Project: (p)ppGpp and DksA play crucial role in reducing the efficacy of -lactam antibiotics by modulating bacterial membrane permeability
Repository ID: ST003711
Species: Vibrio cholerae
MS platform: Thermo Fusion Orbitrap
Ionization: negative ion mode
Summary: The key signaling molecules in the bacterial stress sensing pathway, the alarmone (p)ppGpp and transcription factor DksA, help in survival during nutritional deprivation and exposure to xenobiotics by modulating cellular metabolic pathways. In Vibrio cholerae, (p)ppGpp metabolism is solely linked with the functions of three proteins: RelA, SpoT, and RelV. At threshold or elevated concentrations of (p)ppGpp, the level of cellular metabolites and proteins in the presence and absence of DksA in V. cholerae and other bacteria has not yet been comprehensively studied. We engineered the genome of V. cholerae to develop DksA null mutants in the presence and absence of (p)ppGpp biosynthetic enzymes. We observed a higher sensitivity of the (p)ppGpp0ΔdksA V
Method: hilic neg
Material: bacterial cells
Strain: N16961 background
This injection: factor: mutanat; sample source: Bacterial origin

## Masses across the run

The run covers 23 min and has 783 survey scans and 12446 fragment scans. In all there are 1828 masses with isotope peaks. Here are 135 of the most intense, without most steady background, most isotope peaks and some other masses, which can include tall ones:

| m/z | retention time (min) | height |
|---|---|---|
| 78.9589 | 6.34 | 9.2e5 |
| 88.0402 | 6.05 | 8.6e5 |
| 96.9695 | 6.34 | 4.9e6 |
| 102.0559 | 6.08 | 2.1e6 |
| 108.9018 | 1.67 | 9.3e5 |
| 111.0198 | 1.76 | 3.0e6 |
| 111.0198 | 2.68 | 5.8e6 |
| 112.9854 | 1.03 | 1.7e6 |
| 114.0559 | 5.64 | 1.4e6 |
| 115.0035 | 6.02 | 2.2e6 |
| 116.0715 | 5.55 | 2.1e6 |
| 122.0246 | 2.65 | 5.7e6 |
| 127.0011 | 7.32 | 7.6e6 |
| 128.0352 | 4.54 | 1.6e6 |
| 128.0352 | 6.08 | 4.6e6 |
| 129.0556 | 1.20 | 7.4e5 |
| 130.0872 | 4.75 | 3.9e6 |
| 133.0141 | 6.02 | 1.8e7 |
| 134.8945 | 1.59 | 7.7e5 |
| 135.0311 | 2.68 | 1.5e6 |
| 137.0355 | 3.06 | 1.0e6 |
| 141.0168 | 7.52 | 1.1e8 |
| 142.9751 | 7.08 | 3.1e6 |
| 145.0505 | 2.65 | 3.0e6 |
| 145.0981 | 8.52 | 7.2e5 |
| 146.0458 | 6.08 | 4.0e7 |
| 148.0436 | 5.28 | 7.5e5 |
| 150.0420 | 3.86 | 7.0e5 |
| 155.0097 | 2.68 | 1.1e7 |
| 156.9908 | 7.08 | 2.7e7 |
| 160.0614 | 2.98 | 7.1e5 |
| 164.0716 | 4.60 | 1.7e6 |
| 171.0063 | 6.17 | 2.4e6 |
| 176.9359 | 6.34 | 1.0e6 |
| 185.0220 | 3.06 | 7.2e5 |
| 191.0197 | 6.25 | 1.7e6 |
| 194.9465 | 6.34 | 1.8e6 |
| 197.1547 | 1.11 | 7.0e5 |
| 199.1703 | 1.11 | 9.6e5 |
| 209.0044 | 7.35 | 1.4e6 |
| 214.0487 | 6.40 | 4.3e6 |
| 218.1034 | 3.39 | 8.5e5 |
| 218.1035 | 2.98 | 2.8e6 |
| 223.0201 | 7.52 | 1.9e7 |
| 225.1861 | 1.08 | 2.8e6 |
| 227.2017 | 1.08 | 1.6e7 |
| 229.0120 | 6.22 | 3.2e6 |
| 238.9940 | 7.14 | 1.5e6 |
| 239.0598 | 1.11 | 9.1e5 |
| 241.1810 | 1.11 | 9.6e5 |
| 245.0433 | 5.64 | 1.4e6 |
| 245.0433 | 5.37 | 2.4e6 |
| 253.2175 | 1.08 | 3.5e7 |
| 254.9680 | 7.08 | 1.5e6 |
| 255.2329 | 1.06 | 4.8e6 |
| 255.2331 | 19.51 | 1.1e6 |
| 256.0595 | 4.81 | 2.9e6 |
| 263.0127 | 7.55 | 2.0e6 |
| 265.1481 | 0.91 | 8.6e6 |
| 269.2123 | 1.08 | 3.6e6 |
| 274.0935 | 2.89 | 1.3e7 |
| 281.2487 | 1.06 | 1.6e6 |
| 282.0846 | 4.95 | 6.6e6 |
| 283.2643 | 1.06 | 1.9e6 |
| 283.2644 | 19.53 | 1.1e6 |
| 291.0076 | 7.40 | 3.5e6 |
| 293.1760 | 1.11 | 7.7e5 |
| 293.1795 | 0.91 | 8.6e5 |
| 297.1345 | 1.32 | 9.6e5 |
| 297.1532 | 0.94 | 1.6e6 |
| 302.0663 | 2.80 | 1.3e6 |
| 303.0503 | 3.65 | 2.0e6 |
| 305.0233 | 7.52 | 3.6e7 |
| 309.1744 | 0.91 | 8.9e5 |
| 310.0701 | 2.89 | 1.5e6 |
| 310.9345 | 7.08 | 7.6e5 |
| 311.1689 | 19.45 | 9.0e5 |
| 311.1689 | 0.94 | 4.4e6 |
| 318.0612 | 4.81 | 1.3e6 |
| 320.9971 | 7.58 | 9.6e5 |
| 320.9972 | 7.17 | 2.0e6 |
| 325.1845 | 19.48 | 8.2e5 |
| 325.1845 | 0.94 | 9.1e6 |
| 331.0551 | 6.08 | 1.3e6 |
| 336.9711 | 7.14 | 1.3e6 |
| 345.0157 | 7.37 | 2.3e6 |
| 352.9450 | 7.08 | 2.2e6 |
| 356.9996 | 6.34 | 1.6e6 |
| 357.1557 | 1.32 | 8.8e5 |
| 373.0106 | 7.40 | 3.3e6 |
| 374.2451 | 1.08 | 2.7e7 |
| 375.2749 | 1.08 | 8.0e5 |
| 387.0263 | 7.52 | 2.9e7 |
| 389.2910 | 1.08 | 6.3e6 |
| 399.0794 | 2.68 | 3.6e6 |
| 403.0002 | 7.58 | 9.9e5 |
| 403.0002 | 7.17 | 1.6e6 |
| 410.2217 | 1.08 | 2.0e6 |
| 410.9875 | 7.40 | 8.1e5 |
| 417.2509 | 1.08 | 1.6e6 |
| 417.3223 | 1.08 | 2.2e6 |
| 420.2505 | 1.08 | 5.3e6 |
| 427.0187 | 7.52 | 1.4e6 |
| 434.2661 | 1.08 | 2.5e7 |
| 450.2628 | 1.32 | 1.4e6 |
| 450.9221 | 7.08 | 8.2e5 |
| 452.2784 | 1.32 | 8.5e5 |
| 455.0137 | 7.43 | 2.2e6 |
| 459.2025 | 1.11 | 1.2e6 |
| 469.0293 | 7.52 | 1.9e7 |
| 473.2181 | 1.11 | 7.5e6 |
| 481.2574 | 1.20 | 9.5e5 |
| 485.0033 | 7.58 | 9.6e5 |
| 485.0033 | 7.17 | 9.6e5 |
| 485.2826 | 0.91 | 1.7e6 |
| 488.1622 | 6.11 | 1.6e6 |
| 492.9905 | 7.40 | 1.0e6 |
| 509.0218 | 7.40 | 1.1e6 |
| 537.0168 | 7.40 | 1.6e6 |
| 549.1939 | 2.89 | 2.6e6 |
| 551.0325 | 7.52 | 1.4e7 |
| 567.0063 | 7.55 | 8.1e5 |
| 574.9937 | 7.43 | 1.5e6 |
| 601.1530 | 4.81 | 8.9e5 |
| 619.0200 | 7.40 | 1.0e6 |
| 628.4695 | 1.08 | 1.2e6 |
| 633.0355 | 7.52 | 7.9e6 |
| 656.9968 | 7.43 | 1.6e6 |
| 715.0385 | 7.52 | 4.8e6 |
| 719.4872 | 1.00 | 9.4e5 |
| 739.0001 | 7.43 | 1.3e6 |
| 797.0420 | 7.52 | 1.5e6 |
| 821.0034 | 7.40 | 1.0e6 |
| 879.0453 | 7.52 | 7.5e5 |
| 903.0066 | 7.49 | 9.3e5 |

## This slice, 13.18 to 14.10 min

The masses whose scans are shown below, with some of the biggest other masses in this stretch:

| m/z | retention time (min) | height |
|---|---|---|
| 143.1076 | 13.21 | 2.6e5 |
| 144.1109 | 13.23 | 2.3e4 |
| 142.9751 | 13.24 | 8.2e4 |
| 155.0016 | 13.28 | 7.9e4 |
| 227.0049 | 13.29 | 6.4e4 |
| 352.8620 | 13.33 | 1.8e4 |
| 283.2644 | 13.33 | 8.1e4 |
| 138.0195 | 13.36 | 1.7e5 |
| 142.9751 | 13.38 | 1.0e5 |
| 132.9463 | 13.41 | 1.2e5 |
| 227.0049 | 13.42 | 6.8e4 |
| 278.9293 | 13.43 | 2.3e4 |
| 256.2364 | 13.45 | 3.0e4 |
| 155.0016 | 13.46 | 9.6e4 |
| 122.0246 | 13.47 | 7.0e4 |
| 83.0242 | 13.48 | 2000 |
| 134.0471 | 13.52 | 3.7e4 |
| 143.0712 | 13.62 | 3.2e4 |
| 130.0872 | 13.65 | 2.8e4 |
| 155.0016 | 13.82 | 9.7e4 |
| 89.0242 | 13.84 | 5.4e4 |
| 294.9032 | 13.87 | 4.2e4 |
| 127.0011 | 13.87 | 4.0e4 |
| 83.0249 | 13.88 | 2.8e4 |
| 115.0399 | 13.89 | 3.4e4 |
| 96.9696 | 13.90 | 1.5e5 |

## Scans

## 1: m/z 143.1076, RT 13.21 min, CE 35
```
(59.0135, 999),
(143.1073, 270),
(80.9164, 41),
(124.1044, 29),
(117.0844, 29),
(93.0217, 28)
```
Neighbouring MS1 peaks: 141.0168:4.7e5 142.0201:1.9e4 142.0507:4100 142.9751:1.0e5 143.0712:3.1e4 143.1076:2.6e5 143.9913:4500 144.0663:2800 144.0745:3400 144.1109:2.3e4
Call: C8H15O2-; most likely C8H16O2 as [M-H]-. No structure assigned. (p = 0.83).
Peaks:
59.0135: C2H3O2-
143.1073: C8H15O2- precursor
Ranked candidates for C8H16O2 [M-H]-:
Hexyl acetate, CCCCCCOC(C)=O 0.25
not listed 0.75

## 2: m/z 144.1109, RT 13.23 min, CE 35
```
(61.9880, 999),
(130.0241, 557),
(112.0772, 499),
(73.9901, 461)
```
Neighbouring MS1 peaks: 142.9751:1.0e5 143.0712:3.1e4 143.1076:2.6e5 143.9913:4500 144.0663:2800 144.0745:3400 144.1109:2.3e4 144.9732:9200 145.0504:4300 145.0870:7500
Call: Best ion formula, uncertain: C8H15O2-. The selected precursor is its M+1 isotope peak.

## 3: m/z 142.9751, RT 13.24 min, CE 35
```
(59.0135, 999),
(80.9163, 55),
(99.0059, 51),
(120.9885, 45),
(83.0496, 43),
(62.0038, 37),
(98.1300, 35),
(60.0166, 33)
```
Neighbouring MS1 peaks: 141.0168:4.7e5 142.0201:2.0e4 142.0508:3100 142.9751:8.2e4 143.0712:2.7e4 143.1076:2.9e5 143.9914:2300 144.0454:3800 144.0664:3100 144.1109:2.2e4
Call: Best ion formula, uncertain: C2H4ClO5-. Another ion of the same compound would help confirm this. (p = 0.83) The spectrum may be mixed.

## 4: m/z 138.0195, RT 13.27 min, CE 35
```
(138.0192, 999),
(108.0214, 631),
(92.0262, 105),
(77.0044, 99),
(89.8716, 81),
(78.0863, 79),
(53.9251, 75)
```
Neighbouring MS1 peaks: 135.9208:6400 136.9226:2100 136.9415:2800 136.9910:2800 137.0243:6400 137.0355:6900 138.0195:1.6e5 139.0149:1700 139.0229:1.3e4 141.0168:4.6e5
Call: Tentatively 4-Nitrophenol, O=[N+]([O-])c1ccc(O)cc1 (C6H5NO3, [M-H]-).

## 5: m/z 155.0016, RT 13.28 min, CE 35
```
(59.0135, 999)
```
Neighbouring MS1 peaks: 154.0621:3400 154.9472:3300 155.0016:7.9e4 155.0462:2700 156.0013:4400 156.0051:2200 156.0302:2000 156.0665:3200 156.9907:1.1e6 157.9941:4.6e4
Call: Best ion formula, uncertain: C3H7O5S-. This spectrum alone may not be enough to confirm it. (p = 0.84).
Peaks:
59.0135: C2H3O2-
Ranked candidates for C3H8O5S [M-H]-:
LLQ, O=S(=O)(O)CC(O)CO 0.45
2,2-dihydroxypropane-1-sulfonic acid, CC(O)(O)CS(=O)(=O)O 0.03
not listed 0.52

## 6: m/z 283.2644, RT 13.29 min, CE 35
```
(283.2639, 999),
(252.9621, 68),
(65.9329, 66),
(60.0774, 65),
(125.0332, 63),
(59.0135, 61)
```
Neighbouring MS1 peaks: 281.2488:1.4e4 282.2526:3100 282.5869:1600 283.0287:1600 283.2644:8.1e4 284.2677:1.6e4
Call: Best ion formula, uncertain: C18H35O2-.

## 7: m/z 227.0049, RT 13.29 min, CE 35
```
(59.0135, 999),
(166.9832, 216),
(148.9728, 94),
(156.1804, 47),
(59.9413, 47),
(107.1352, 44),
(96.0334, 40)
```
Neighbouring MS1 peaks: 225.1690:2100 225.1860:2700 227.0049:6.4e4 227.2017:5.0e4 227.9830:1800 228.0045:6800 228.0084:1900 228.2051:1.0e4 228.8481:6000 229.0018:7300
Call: Mass differences fit C2H4O2 to 166.9832. Formula candidates: C6H11O5S2-, score 0.27. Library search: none.

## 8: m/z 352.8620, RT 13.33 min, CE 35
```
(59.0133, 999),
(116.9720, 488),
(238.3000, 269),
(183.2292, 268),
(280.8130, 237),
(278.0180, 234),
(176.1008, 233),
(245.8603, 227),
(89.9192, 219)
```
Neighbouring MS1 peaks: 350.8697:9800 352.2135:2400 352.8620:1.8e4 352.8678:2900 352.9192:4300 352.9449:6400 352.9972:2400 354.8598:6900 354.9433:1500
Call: Likely salt cluster ion: C4H6O8Cl2NaK2-. This scan alone may not settle the call. (p = 0.91) The spectrum may be mixed.

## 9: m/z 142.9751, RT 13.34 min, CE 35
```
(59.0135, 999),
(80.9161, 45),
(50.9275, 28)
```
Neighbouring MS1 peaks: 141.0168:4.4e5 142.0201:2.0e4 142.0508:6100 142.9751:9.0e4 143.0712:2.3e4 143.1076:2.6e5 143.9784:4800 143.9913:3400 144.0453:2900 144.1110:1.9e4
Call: Best ion formula, uncertain: C2H4ClO5-. Another ion of the same compound would help confirm this. (p = 0.89) The spectrum may be mixed.

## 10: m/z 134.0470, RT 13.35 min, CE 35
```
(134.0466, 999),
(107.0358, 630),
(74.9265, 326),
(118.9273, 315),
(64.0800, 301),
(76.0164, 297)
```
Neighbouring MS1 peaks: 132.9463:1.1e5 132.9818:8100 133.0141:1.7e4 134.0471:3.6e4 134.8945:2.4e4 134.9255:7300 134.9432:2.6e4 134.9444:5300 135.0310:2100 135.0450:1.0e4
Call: Best ion formula, uncertain: C5H4N5-.

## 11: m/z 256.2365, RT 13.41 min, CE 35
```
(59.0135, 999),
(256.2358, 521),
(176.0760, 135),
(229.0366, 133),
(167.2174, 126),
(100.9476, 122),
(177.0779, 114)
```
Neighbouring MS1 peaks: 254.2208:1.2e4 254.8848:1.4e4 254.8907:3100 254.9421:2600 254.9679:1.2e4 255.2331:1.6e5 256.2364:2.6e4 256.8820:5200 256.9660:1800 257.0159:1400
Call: The ion is C16H31O2-. The selected precursor is its M+1 isotope peak. (p = 0.98)

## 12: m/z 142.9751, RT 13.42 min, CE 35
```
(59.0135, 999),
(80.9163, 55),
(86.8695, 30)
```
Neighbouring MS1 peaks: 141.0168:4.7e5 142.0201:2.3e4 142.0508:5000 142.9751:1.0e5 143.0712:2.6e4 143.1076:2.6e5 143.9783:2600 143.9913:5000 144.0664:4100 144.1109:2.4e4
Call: Best ion formula, uncertain: C2H4ClO5-. Another ion of the same compound would help confirm this. (p = 0.83) The spectrum may be mixed.

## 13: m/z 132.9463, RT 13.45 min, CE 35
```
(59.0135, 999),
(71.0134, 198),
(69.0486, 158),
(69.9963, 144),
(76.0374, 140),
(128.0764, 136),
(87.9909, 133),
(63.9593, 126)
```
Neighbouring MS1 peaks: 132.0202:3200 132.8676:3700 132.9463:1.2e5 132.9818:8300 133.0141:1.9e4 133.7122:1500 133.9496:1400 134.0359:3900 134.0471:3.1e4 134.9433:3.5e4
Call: No confident formula. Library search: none.

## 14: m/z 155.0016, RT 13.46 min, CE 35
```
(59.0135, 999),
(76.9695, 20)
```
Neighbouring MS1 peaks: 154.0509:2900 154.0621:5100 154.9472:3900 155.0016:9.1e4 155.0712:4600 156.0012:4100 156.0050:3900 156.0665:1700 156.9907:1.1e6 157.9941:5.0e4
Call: Best ion formula, uncertain: C3H7O5S-. This spectrum alone may not be enough to confirm it. (p = 0.84).
Peaks:
59.0135: C2H3O2-
Ranked candidates for C3H8O5S [M-H]-:
LLQ, O=S(=O)(O)CC(O)CO 0.45
2,2-dihydroxypropane-1-sulfonic acid, CC(O)(O)CS(=O)(=O)O 0.03
not listed 0.52

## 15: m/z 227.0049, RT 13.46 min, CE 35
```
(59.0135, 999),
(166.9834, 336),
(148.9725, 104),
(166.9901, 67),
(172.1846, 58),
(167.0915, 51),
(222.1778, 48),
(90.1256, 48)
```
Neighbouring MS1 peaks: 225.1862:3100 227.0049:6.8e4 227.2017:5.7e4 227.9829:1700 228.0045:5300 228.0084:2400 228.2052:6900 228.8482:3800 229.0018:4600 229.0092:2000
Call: Mass differences fit C2H4O2 to 166.9834. Formula candidates: C6H11O5S2-, score 0.15. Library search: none.

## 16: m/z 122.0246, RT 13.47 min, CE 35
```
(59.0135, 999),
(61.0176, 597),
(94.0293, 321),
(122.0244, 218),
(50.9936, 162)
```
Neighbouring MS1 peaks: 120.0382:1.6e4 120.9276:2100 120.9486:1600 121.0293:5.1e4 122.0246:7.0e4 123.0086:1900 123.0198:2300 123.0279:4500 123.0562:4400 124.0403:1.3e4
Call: The ion is C6H4NO2-. This scan alone may not settle the call.

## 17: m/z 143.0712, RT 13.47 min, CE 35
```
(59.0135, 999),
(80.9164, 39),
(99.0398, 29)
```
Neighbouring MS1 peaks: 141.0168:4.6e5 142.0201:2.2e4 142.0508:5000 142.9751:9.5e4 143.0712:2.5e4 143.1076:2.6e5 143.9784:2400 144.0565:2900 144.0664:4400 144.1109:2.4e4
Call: C7H11O3-; most likely C7H12O3 as [M-H]-. No structure assigned. (p = 0.89) The spectrum may be mixed.
Peaks:
59.0135: C2H3O2-

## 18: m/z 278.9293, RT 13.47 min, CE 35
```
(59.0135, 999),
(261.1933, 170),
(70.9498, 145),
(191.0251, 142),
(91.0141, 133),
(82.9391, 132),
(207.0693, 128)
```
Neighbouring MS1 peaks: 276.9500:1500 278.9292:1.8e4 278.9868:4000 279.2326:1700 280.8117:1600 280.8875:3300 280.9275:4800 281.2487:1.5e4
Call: Likely salt cluster ion: C4H6O8ClNaK-. This scan alone may not settle the call. (p = 0.95)

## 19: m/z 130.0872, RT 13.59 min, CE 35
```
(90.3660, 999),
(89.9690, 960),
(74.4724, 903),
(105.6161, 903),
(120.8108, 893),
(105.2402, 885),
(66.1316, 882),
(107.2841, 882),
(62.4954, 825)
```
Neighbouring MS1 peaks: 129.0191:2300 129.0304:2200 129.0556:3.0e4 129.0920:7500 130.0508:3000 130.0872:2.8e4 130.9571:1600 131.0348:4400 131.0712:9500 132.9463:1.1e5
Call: Best ion formula, uncertain: C6H12NO2-. This scan alone may not settle the call. Some main peaks are unassigned, so the spectrum may be mixed.

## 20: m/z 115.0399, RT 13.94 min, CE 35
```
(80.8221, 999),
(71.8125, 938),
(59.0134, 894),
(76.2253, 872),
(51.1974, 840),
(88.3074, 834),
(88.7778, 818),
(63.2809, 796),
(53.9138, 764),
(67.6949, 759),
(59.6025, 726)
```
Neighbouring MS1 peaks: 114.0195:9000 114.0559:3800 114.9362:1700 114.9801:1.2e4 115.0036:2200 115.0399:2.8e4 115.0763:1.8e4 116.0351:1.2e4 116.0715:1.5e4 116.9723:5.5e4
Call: The ion is C5H7O3-. This scan alone may not settle the call. Some main peaks are unassigned, so the spectrum may be mixed. The spectrum may be mixed.

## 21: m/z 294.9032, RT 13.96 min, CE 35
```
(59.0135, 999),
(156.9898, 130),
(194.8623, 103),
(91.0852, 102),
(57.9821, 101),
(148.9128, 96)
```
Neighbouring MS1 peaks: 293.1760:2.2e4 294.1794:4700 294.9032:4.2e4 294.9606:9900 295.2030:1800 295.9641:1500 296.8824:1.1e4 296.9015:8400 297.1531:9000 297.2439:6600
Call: Likely salt cluster ion: C4H6O8ClK2-. This scan alone may not settle the call. (p = 0.94)

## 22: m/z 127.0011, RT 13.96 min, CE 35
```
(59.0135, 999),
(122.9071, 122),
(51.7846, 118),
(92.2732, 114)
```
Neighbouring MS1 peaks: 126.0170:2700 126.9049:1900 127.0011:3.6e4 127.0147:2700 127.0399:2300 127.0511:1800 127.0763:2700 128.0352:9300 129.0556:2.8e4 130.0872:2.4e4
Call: C3H4NaO4-; most likely C3H6O4 as [M+Na-2H]-. No structure assigned. Another ion of the same compound would help confirm this. (p = 0.75).
Peaks:
59.0135: C2H3O2-

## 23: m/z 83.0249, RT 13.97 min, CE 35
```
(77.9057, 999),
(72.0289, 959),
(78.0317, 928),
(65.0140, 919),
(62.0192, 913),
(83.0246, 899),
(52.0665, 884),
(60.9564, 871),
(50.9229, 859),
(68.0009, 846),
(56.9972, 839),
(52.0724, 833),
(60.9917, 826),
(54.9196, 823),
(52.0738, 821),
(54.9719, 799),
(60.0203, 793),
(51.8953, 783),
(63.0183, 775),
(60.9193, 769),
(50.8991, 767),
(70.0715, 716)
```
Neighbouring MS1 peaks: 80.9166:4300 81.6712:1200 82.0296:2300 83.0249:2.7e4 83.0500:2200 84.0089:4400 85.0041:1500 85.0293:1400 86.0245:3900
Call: The ion is C3H3N2O-. This scan alone may not settle the call. Some main peaks are unassigned, so the spectrum may be mixed.

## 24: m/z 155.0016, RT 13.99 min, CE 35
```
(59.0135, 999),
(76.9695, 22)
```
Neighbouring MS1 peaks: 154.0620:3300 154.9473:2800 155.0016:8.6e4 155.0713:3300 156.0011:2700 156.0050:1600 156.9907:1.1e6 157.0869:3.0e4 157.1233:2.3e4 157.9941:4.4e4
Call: Best ion formula, uncertain: C3H7O5S-. This spectrum alone may not be enough to confirm it. (p = 0.84).
Peaks:
59.0135: C2H3O2-
Ranked candidates for C3H8O5S [M-H]-:
LLQ, O=S(=O)(O)CC(O)CO 0.45
2,2-dihydroxypropane-1-sulfonic acid, CC(O)(O)CS(=O)(=O)O 0.03
not listed 0.52

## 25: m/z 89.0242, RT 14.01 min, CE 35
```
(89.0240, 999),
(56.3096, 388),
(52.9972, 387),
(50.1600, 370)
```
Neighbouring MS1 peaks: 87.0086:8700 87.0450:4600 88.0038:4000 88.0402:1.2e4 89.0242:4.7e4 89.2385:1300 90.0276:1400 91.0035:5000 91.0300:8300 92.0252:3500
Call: Best ion formula, uncertain: C3H5O3-. This scan alone may not settle the call. Some main peaks are unassigned, so the spectrum may be mixed.

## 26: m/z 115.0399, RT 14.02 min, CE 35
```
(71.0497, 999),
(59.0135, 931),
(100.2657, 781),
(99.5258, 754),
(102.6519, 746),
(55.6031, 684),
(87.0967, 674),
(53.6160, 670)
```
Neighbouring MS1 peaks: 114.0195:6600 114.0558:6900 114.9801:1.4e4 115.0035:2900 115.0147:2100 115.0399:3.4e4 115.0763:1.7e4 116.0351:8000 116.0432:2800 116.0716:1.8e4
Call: C5H7O3-; most likely C5H8O3 as [M-H]-. No structure assigned. Some main peaks are unassigned, so the spectrum may be mixed. The spectrum may be mixed.

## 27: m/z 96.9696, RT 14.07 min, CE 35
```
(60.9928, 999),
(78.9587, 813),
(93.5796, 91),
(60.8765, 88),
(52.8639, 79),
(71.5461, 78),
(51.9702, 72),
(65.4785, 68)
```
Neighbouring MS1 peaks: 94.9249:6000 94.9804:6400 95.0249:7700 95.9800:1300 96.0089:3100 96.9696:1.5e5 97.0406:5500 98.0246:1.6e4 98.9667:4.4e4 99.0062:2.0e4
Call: CH2ClO3-; most likely CH3ClO3 as [M-H]-. No structure assigned. This scan alone may not settle the call. (p = 0.80).
Peaks:
60.9928: CHO3-
78.9587: CClO2-
Ranked candidates:
chloromethanetriol, OC(O)(O)Cl as [M-H]- 0.21
Carbonic acid, O=C(O)O as [M+Cl]- 0.05
not listed 0.74

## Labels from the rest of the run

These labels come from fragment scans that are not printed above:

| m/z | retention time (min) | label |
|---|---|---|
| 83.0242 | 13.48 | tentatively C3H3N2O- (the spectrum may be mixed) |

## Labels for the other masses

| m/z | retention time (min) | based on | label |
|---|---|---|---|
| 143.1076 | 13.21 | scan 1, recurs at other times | probably C8H16O2 [M-H]- (perhaps background, or a peak's tail) |
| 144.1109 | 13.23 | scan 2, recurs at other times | perhaps an isotope peak of C8H15O2- (perhaps background, or a peak's tail) |
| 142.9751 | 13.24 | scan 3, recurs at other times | tentatively C2H4ClO5- (the spectrum may be mixed) (perhaps background, or a peak's tail) |
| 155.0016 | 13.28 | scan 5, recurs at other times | tentatively C3H7O5S- (perhaps background, or a peak's tail) |
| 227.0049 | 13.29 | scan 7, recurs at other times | unknown (perhaps background, or a peak's tail) |
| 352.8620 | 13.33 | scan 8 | probably a salt cluster ion |
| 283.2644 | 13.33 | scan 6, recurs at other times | tentatively C18H35O2- (perhaps background, or a peak's tail) |
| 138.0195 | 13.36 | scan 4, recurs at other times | tentatively 4-Nitrophenol, C6H5NO3 [M-H]-, usually a lab contaminant (perhaps background, or a peak's tail) |
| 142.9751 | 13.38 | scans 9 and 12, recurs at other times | tentatively C2H4ClO5- (the spectrum may be mixed) (perhaps background, or a peak's tail) |
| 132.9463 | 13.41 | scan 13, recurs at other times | unknown (perhaps background, or a peak's tail) |
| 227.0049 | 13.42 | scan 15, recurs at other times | unknown (perhaps background, or a peak's tail) |
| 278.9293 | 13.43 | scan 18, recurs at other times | probably a salt cluster ion (perhaps background, or a peak's tail) |
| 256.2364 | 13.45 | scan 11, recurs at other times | perhaps an isotope peak of C16H31O2- (perhaps background, or a peak's tail) |
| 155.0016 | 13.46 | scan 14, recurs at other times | tentatively C3H7O5S- (perhaps background, or a peak's tail) |
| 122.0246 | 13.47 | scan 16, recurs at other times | probably C6H4NO2- (perhaps background, or a peak's tail) |
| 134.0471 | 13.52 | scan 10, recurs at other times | tentatively C5H4N5- (perhaps background, or a peak's tail) |
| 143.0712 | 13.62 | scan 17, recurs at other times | probably C7H12O3 [M-H]- (the spectrum may be mixed) (perhaps background, or a peak's tail) |
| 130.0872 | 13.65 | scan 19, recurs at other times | tentatively C6H12NO2- (the spectrum may be mixed) (perhaps background, or a peak's tail) |
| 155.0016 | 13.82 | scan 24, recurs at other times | tentatively C3H7O5S- (perhaps background, or a peak's tail) |
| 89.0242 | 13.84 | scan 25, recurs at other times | tentatively C3H5O3- (the spectrum may be mixed) (perhaps background, or a peak's tail) |
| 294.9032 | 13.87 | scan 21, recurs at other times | probably a salt cluster ion (perhaps background, or a peak's tail) |
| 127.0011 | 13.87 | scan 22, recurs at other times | probably C3H6O4 [M+Na-2H]- (perhaps background, or a peak's tail) |
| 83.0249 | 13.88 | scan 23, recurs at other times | probably C3H3N2O- (the spectrum may be mixed) (perhaps background, or a peak's tail) |
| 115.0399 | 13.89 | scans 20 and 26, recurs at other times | probably C5H8O3 [M-H]- (the spectrum may be mixed) (perhaps background, or a peak's tail) |
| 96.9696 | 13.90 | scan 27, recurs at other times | probably CH3ClO3 [M-H]- (perhaps background, or a peak's tail) |